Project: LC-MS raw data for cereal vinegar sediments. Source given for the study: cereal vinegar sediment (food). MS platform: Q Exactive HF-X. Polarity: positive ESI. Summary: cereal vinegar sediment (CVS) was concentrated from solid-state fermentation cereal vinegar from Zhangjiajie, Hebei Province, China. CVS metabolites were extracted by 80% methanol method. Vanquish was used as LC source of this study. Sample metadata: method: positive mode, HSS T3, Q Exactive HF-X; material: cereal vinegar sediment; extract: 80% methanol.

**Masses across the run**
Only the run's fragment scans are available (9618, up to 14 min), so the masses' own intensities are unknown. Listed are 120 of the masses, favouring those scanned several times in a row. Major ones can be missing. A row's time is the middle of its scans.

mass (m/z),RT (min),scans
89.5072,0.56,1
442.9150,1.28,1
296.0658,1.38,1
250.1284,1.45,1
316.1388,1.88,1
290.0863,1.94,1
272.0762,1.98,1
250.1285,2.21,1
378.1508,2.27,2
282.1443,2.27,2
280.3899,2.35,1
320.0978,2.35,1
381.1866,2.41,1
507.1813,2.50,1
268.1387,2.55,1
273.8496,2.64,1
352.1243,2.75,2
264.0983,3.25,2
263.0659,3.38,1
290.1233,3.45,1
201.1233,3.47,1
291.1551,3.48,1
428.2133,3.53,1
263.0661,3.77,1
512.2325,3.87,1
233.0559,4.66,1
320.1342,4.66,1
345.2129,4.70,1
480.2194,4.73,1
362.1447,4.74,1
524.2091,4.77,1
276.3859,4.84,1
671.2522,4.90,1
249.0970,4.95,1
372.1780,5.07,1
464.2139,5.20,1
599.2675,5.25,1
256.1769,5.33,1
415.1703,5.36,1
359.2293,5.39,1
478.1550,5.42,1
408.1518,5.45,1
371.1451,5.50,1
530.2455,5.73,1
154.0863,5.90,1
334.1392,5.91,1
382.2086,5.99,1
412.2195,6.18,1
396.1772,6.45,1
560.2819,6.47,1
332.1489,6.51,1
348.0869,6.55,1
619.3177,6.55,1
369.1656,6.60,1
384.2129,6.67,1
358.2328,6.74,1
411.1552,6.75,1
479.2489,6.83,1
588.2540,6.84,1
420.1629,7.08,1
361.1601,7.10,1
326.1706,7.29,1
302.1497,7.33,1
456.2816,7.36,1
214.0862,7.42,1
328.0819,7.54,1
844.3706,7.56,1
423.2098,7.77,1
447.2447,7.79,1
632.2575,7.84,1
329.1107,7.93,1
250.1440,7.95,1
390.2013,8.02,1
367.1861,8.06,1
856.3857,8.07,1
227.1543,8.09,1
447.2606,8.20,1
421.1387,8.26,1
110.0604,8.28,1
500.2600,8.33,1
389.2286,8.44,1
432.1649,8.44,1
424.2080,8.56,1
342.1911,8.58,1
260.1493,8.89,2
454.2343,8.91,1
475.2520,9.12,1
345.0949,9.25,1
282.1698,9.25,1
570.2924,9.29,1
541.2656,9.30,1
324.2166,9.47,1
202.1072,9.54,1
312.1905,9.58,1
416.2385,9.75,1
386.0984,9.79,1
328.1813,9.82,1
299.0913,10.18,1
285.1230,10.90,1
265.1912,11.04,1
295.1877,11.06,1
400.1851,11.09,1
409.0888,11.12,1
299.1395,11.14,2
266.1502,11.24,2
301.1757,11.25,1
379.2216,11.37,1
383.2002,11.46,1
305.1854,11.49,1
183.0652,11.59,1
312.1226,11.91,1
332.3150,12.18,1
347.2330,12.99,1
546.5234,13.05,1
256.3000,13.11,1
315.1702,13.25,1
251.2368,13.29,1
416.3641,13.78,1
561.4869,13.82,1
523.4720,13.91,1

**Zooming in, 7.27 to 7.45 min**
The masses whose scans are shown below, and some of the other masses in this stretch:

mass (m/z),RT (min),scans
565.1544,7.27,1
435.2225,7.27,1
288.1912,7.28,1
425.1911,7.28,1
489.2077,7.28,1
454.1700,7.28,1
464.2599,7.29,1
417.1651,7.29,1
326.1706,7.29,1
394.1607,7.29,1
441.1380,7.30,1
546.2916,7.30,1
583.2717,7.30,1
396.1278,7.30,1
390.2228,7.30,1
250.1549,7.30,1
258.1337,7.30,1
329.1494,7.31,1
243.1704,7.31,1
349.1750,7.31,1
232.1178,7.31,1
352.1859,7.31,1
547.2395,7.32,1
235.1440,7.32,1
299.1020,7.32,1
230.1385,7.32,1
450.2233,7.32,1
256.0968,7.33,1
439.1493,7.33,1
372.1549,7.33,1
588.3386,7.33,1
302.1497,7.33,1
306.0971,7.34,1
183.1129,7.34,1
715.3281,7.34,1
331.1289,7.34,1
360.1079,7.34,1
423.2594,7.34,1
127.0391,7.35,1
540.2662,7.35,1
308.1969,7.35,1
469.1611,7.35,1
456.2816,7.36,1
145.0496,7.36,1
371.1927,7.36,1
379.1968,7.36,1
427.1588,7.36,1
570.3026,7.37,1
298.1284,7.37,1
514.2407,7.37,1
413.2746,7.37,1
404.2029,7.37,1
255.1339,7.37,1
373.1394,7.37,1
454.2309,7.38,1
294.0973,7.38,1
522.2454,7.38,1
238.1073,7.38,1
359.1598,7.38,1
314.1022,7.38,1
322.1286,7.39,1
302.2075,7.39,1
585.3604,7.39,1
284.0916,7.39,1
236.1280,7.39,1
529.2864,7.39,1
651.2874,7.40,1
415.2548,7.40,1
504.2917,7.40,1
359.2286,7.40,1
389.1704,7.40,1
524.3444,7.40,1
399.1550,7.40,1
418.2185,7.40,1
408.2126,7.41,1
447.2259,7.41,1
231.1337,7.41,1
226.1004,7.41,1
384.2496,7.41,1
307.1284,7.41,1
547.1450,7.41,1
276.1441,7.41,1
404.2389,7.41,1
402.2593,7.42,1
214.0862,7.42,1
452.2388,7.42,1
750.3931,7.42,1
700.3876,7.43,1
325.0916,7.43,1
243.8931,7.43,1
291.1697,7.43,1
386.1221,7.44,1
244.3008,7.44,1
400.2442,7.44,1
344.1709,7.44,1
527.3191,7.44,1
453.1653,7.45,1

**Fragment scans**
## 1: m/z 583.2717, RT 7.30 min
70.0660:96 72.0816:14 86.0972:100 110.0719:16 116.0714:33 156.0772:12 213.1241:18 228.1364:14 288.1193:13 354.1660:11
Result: Best ion formula, uncertain: C25H39N6O10+.
Annotated peaks: 70.0660 C4H8N+ | 72.0816 C4H10N+ | 86.0972 C5H12N+ | 110.0719 C5H8N3+ | 116.0714 C5H10NO2+ | 156.0772 C6H10N3O2+ | 213.1241 C10H17N2O3+

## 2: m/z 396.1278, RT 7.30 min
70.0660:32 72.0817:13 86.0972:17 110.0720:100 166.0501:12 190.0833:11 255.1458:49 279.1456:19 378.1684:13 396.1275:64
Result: Fragments with one fitting formula: 110.0720 C5H8N3+, 86.0972 C5H12N+, 72.0817 C4H10N+, 70.0660 C4H8N+. Candidate ion formulas, none certain: C12H23N5O8P+ 0.17. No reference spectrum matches.

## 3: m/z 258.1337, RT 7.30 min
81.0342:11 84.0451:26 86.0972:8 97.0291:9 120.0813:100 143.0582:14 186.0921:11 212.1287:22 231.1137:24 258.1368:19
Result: The ion is C12H20NO5+.
Annotated peaks: 81.0342 C5H5O+ | 84.0451 C4H6NO+ | 86.0972 C5H12N+ | 97.0291 C5H5O2+ | 120.0813 C8H10N+ | 186.0921 C12H12NO+ | 212.1287 C11H18NO3+ (loss of CH2O2) | 258.1368 C12H20NO5+ precursor

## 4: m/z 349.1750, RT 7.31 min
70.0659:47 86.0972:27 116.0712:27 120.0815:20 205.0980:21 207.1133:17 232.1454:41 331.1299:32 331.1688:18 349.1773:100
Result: Fragments with one fitting formula: 120.0815 C8H10N+, 116.0712 C5H10NO2+, 86.0972 C5H12N+, 70.0659 C4H8N+. No formula scored well. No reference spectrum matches.

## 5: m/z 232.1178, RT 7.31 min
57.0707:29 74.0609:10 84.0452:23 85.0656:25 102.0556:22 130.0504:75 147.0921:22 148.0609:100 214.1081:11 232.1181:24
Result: C10H18NO5+; most likely C10H17NO5 as [M+H]+. No structure assigned. Likely class: Carboxylic acids and derivatives.
Annotated peaks: 57.0707 C4H9+ | 74.0609 C3H8NO+ | 84.0452 C4H6NO+ | 85.0656 C5H9O+ | 102.0556 C4H8NO2+ | 130.0504 C5H8NO3+ | 148.0609 C5H10NO4+ (loss of C5H8O) | 214.1081 C10H16NO4+ (loss of H2O) | 232.1181 C10H18NO5+ precursor

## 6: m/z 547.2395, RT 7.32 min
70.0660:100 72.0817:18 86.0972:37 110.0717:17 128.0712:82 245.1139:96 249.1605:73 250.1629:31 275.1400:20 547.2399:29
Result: Fragments with one fitting formula: 128.0712 C6H10NO2+, 110.0717 C5H8N3+, 86.0972 C5H12N+, 72.0817 C4H10N+, 70.0660 C4H8N+. No formula scored well. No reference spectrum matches.

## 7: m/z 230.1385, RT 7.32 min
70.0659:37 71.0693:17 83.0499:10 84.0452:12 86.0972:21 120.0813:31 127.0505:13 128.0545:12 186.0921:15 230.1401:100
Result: The ion is C11H20NO4+.
Annotated peaks: 70.0659 C4H8N+ | 83.0499 C5H7O+ | 84.0452 C4H6NO+ | 86.0972 C5H12N+ | 120.0813 C8H10N+ | 230.1401 C11H20NO4+ precursor

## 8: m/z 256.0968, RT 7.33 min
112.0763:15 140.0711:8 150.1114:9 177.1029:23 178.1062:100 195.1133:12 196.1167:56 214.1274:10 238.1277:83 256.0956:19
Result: Fragments with one fitting formula: 140.0711 C7H10NO2+, 112.0763 C6H10NO+. No formula scored well. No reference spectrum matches.

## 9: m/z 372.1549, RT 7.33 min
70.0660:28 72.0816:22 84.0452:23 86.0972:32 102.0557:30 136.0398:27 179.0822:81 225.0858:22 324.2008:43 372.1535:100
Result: Fragments with one fitting formula: 102.0557 C4H8NO2+, 86.0972 C5H12N+, 84.0452 C4H6NO+, 72.0816 C4H10N+, 70.0660 C4H8N+. No formula scored well. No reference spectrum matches.

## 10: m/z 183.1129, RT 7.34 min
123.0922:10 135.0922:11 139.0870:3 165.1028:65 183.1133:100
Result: The ion is C9H15N2O2+.
Annotated peaks: 123.0922 C7H11N2+ (loss of C2H4O2) | 135.0922 C8H11N2+ (loss of CH4O2) | 139.0870 C7H11N2O+ (loss of C2H4O) | 165.1028 C9H13N2O+ (loss of H2O) | 183.1133 C9H15N2O2+ precursor

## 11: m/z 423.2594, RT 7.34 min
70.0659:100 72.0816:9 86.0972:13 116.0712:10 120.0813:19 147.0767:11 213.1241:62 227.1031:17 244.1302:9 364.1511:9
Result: C21H35N4O5+; most likely C21H34N4O5 as [M+H]+. No structure assigned. Likely class: Polypeptides.
Annotated peaks: 70.0659 C4H8N+ | 72.0816 C4H10N+ | 86.0972 C5H12N+ | 116.0712 C5H10NO2+ | 120.0813 C8H10N+ | 147.0767 C5H11N2O3+ | 213.1241 C10H17N2O3+ | 227.1031 C10H15N2O4+ | 244.1302 C10H18N3O4+

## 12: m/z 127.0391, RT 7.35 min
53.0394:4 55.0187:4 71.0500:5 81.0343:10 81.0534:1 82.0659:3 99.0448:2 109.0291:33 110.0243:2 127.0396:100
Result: The ion is C6H7O3+.
Annotated peaks: 53.0394 C4H5+ (loss of C2H2O3) | 55.0187 C3H3O+ (loss of C3H4O2) | 71.0500 C4H7O+ (loss of C2O2) | 81.0343 C5H5O+ (loss of CH2O2) | 99.0448 C5H7O2+ (loss of CO) | 109.0291 C6H5O2+ (loss of H2O) | 127.0396 C6H7O3+ precursor

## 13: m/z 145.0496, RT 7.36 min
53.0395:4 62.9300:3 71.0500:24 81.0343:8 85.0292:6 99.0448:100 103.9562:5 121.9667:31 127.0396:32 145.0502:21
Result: The ion is C6H9O4+.
Annotated peaks: 71.0500 C4H7O+ (loss of C2H2O3) | 81.0343 C5H5O+ (loss of CH2O2 + H2O) | 85.0292 C4H5O2+ (loss of C2H4O2) | 99.0448 C5H7O2+ (loss of CH2O2) | 127.0396 C6H7O3+ (loss of H2O) | 145.0502 C6H9O4+ precursor

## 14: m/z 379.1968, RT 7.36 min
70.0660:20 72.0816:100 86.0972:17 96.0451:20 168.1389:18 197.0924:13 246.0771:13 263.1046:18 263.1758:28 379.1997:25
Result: Fragments with one fitting formula: 168.1389 C10H18NO+, 96.0451 C5H6NO+, 86.0972 C5H12N+, 72.0816 C4H10N+, 70.0660 C4H8N+. Candidate ion formulas, none certain: C18H27N4O5+ 0.45. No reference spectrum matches.

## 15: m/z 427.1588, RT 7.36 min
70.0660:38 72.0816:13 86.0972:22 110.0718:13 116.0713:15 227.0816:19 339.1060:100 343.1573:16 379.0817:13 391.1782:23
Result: Fragments with one fitting formula: 116.0713 C5H10NO2+, 110.0718 C5H8N3+, 86.0972 C5H12N+, 72.0816 C4H10N+, 70.0660 C4H8N+. No formula scored well. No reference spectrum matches.

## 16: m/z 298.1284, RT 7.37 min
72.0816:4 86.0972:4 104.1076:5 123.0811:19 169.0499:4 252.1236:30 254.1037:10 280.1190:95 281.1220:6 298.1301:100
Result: C14H20NO6+; most likely C14H19NO6 as [M+H]+. No structure assigned.
Annotated peaks: 72.0816 C4H10N+ | 86.0972 C5H12N+ | 104.1076 C5H14NO+ | 123.0811 C8H11O+ | 169.0499 C8H9O4+ | 252.1236 C13H18NO4+ (loss of CH2O2) | 254.1037 C12H16NO5+ (loss of C2H4O) | 280.1190 C14H18NO5+ (loss of H2O) | 298.1301 C14H20NO6+ precursor
Possible structures for C14H19NO6 [M+H]+ (probability): 0.06 COc1cc(CCNC(CCC(=O)O)C(=O)O)ccc1O | 0.06 CC(C)C(NC(Cc1ccc(O)c(O)c1)C(=O)O)C(=O)O | 0.88 other

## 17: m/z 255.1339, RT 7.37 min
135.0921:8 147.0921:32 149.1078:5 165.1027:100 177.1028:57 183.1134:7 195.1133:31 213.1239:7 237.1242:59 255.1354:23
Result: The ion is C12H19N2O4+.
Annotated peaks: 135.0921 C8H11N2+ | 147.0921 C9H11N2+ | 149.1078 C9H13N2+ | 165.1027 C9H13N2O+ (loss of C3H6O3) | 177.1028 C10H13N2O+ (loss of C2H6O3) | 183.1134 C9H15N2O2+ (loss of C3H4O2) | 195.1133 C10H15N2O2+ (loss of C2H4O2) | 213.1239 C10H17N2O3+ (loss of C2H2O) | 237.1242 C12H17N2O3+ (loss of H2O) | 255.1354 C12H19N2O4+ precursor

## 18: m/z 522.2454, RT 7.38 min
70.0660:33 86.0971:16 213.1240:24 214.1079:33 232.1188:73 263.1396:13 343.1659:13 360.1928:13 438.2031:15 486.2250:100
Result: C25H36N3O9+; most likely C25H35N3O9 as [M+H]+. No structure assigned. A better scan would help confirm this.
Annotated peaks: 70.0660 C4H8N+ | 86.0971 C5H12N+ | 213.1240 C10H17N2O3+ | 214.1079 C10H16NO4+ | 232.1188 C10H18NO5+ | 263.1396 C14H19N2O3+ | 343.1659 C19H23N2O4+ | 360.1928 C19H26N3O4+ | 438.2031 C24H28N3O5+ | 486.2250 C25H32N3O7+ (loss of 2 H2O)
Possible structures for C25H35N3O9 [M+H]+ (probability): 0.13 O=C(CNC(Cc1ccccc1)C(=O)N1CCCC1C(=O)N1CCCC1C(=O)O)C(O)C(O)C(O)CO (in silico) | 0.87 other

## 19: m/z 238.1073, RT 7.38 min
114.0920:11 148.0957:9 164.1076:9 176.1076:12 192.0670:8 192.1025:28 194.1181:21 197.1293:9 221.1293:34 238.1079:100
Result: The ion is C12H16NO4+.
Annotated peaks: 114.0920 C6H12NO+ | 164.1076 C10H14NO+ (loss of C2H2O3) | 176.1076 C11H14NO+ (loss of CH2O3) | 192.0670 C10H10NO3+ (loss of C2H6O) | 192.1025 C11H14NO2+ (loss of CH2O2) | 194.1181 C11H16NO2+ (loss of CO2) | 238.1079 C12H16NO4+ precursor

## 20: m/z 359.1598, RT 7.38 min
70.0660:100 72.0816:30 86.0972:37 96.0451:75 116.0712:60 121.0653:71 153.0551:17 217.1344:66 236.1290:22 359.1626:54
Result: Candidate ion formulas, none certain: C19H23N2O5+ 0.88. The first would be C19H22N2O5 as [M+H]+. Under C19H23N2O5+: assigned product ions: 236.1290 C13H18NO3+, 217.1344 C13H17N2O+, 153.0551 C8H9O3+, 121.0653 C8H9O+, 116.0712 C5H10NO2+, 96.0451 C5H6NO+, 86.0972 C5H12N+, 72.0816 C4H10N+, 70.0660 C4H8N+. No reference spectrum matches.

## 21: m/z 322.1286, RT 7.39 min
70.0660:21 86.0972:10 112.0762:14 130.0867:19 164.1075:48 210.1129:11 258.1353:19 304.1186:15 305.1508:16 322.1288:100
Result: Ion C16H20NO6+; neutral C16H19NO6, RDBE 8; structure open.
Annotated peaks: 70.0660 C4H8N+ | 86.0972 C5H12N+ | 112.0762 C6H10NO+ | 130.0867 C6H12NO2+ | 164.1075 C10H14NO+ | 210.1129 C11H16NO3+ | 304.1186 C16H18NO5+ (loss of H2O) | 322.1288 C16H20NO6+ precursor

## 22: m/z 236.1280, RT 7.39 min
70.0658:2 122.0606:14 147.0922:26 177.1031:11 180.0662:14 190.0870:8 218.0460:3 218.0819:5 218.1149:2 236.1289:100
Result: C13H18NO3+; most likely C13H17NO3 as [M+H]+. No structure assigned.

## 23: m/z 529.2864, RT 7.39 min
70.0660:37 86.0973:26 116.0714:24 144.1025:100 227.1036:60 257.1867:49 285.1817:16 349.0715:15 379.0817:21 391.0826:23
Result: Fragments with one fitting formula: 144.1025 C7H14NO2+, 116.0714 C5H10NO2+, 86.0973 C5H12N+, 70.0660 C4H8N+. No formula scored well. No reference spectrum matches.

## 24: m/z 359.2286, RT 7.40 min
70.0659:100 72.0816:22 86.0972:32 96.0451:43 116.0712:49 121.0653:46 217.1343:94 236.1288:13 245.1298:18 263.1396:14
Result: Fragments with one fitting formula: 121.0653 C8H9O+, 116.0712 C5H10NO2+, 96.0451 C5H6NO+, 86.0972 C5H12N+, 72.0816 C4H10N+, 70.0659 C4H8N+. Candidate ion formulas, none certain: C16H31N4O5+ 0.37. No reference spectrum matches.

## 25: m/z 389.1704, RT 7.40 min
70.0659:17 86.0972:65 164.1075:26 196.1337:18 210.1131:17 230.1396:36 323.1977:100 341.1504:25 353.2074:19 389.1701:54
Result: Fragments with one fitting formula: 164.1075 C10H14NO+, 86.0972 C5H12N+, 70.0659 C4H8N+. No formula scored well. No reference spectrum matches.

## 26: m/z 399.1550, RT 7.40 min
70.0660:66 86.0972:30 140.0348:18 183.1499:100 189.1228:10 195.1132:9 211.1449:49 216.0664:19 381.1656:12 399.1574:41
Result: Candidate ion formulas, none certain: C21H23N2O6+ 0.70. The first would be C21H22N2O6 as [M+H]+. Under C21H23N2O6+: fragments: 216.0664 C12H10NO3+, 195.1132 C10H15N2O2+, 140.0348 C6H6NO3+, 86.0972 C5H12N+, 70.0660 C4H8N+. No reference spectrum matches.

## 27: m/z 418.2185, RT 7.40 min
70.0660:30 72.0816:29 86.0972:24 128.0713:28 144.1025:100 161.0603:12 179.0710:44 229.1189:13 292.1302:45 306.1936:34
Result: Fragments with one fitting formula: 144.1025 C7H14NO2+, 128.0713 C6H10NO2+, 86.0972 C5H12N+, 72.0816 C4H10N+, 70.0660 C4H8N+. No formula scored well. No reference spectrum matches.

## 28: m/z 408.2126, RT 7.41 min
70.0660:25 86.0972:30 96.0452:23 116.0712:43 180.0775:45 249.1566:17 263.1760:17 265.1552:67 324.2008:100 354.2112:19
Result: Fragments with one fitting formula: 116.0712 C5H10NO2+, 96.0452 C5H6NO+, 86.0972 C5H12N+, 70.0660 C4H8N+. No formula scored well. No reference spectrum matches.

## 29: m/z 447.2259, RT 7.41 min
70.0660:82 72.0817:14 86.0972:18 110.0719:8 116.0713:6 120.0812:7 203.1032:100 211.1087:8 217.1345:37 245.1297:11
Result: Fragments with one fitting formula: 120.0812 C8H10N+, 116.0713 C5H10NO2+, 110.0719 C5H8N3+, 86.0972 C5H12N+, 72.0817 C4H10N+, 70.0660 C4H8N+. No formula scored well. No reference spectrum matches.

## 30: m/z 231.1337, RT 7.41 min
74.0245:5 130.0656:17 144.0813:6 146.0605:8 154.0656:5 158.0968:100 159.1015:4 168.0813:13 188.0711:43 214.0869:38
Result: No formula scored well. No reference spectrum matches.

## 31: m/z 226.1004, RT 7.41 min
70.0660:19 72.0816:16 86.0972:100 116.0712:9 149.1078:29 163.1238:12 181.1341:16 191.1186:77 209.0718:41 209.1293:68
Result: Fragments with one fitting formula: 163.1238 C10H15N2+, 149.1078 C9H13N2+, 86.0972 C5H12N+, 72.0816 C4H10N+, 70.0660 C4H8N+. No formula scored well. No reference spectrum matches.

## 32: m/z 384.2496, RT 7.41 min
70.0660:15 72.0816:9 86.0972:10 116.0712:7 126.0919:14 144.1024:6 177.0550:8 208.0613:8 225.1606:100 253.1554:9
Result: C19H34N3O5+; most likely C19H33N3O5 as [M+H]+. No structure assigned.
Annotated peaks: 70.0660 C4H8N+ | 72.0816 C4H10N+ | 86.0972 C5H12N+ | 116.0712 C5H10NO2+ | 126.0919 C7H12NO+ | 144.1024 C7H14NO2+ | 177.0550 C10H9O3+ | 208.0613 C10H10NO4+ | 225.1606 C12H21N2O2+ | 253.1554 C13H21N2O3+

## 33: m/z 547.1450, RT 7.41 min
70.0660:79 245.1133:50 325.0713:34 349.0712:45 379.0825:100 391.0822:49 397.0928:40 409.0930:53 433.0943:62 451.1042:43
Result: Fragments with one fitting formula: 70.0660 C4H8N+. No formula scored well. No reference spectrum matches.

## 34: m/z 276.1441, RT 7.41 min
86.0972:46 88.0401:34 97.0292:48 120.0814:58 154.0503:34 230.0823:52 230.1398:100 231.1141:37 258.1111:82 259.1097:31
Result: Best ion formula, uncertain: C12H22NO6+. This ion alone may not settle the call.
Annotated peaks: 86.0972 C5H12N+ | 88.0401 C3H6NO2+ | 97.0292 C5H5O2+ | 120.0814 C8H10N+ | 230.1398 C11H20NO4+ (loss of CH2O2) | 258.1111 C12H18O6+•

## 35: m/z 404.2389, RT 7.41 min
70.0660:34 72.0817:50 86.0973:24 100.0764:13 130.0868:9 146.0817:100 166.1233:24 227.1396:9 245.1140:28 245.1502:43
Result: C18H34N3O7+; most likely C18H33N3O7 as [M+H]+. No structure assigned.
Annotated peaks: 70.0660 C4H8N+ | 72.0817 C4H10N+ | 86.0973 C5H12N+ | 100.0764 C5H10NO+ | 130.0868 C6H12NO2+ | 146.0817 C6H12NO3+ | 166.1233 C10H16NO+ | 227.1396 C11H19N2O3+ | 245.1140 C10H17N2O5+ | 245.1502 C11H21N2O4+

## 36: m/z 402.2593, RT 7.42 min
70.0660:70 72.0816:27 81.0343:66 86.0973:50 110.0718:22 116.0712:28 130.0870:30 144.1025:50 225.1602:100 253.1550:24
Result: Best ion formula, uncertain: C19H36N3O6+.
Annotated peaks: 70.0660 C4H8N+ | 72.0816 C4H10N+ | 81.0343 C5H5O+ | 86.0973 C5H12N+ | 110.0718 C5H8N3+ | 116.0712 C5H10NO2+ | 130.0870 C6H12NO2+ | 144.1025 C7H14NO2+ | 225.1602 C12H21N2O2+ | 253.1550 C13H21N2O3+

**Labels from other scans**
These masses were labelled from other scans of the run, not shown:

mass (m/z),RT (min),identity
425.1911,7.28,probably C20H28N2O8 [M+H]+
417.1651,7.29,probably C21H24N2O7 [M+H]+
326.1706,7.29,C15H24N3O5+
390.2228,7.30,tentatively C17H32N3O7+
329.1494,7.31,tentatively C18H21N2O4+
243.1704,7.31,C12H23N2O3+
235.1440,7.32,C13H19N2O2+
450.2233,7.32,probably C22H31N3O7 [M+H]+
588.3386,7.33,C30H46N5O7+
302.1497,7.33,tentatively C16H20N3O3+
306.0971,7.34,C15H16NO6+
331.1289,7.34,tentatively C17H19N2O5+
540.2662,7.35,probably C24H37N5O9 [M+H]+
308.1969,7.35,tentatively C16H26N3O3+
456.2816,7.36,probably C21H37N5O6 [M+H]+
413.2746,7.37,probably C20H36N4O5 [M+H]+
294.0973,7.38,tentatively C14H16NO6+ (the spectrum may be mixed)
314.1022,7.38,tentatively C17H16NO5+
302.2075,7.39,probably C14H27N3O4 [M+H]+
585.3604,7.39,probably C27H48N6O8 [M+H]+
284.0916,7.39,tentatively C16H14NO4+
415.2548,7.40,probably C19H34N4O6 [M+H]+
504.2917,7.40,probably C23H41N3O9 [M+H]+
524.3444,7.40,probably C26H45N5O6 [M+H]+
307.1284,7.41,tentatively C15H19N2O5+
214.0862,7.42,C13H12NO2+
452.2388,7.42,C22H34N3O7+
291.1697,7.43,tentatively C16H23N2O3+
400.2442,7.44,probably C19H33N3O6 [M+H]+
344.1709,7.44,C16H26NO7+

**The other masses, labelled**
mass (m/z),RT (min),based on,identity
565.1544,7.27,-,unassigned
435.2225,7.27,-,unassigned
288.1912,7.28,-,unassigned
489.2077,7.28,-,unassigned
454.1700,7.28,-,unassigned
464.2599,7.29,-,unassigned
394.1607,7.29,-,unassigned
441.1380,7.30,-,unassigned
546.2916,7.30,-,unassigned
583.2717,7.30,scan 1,tentatively C25H39N6O10+
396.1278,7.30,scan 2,unassigned
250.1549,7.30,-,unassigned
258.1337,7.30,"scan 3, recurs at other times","C12H20NO5+ (perhaps background, or a peak's tail)"
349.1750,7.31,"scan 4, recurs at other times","unassigned (perhaps background, or a peak's tail)"
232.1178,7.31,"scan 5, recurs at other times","probably C10H17NO5 [M+H]+ (perhaps background, or a peak's tail)"
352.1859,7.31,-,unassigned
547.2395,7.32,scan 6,unassigned
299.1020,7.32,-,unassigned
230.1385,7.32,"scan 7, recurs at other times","C11H20NO4+ (perhaps background, or a peak's tail)"
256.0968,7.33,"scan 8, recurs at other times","unassigned (perhaps background, or a peak's tail)"
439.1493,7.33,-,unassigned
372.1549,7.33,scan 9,unassigned
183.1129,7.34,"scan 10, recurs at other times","C9H15N2O2+ (perhaps background, or a peak's tail)"
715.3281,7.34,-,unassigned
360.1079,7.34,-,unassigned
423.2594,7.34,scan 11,probably C21H34N4O5 [M+H]+
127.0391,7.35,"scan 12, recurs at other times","C6H7O3+ (perhaps background, or a peak's tail)"
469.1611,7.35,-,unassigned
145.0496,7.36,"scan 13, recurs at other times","C6H9O4+ (perhaps background, or a peak's tail)"
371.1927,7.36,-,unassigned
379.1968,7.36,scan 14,unassigned
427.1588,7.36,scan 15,unassigned
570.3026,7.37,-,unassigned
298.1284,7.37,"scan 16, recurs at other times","probably C14H19NO6 [M+H]+ (perhaps background, or a peak's tail)"
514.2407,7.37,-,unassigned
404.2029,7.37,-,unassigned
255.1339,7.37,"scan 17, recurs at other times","C12H19N2O4+ (perhaps background, or a peak's tail)"
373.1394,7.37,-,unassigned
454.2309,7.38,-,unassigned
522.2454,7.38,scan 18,probably C25H35N3O9 [M+H]+
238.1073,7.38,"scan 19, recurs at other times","C12H16NO4+ (perhaps background, or a peak's tail)"
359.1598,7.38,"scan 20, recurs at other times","unassigned (perhaps background, or a peak's tail)"
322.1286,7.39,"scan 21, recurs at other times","C16H20NO6+ (perhaps background, or a peak's tail)"
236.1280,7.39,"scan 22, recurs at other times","probably C13H17NO3 [M+H]+ (perhaps background, or a peak's tail)"
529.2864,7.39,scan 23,unassigned
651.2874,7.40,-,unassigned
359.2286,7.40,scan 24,unassigned
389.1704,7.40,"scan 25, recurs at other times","unassigned (perhaps background, or a peak's tail)"
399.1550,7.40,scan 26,unassigned
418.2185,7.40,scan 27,unassigned
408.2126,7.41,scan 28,unassigned
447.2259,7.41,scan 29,unassigned
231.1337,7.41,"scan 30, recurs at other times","unassigned (perhaps background, or a peak's tail)"
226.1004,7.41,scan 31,unassigned
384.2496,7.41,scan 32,probably C19H33N3O5 [M+H]+
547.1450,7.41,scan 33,unassigned
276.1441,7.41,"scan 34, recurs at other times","tentatively C12H22NO6+ (perhaps background, or a peak's tail)"
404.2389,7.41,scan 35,probably C18H33N3O7 [M+H]+
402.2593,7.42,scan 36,tentatively C19H36N3O6+
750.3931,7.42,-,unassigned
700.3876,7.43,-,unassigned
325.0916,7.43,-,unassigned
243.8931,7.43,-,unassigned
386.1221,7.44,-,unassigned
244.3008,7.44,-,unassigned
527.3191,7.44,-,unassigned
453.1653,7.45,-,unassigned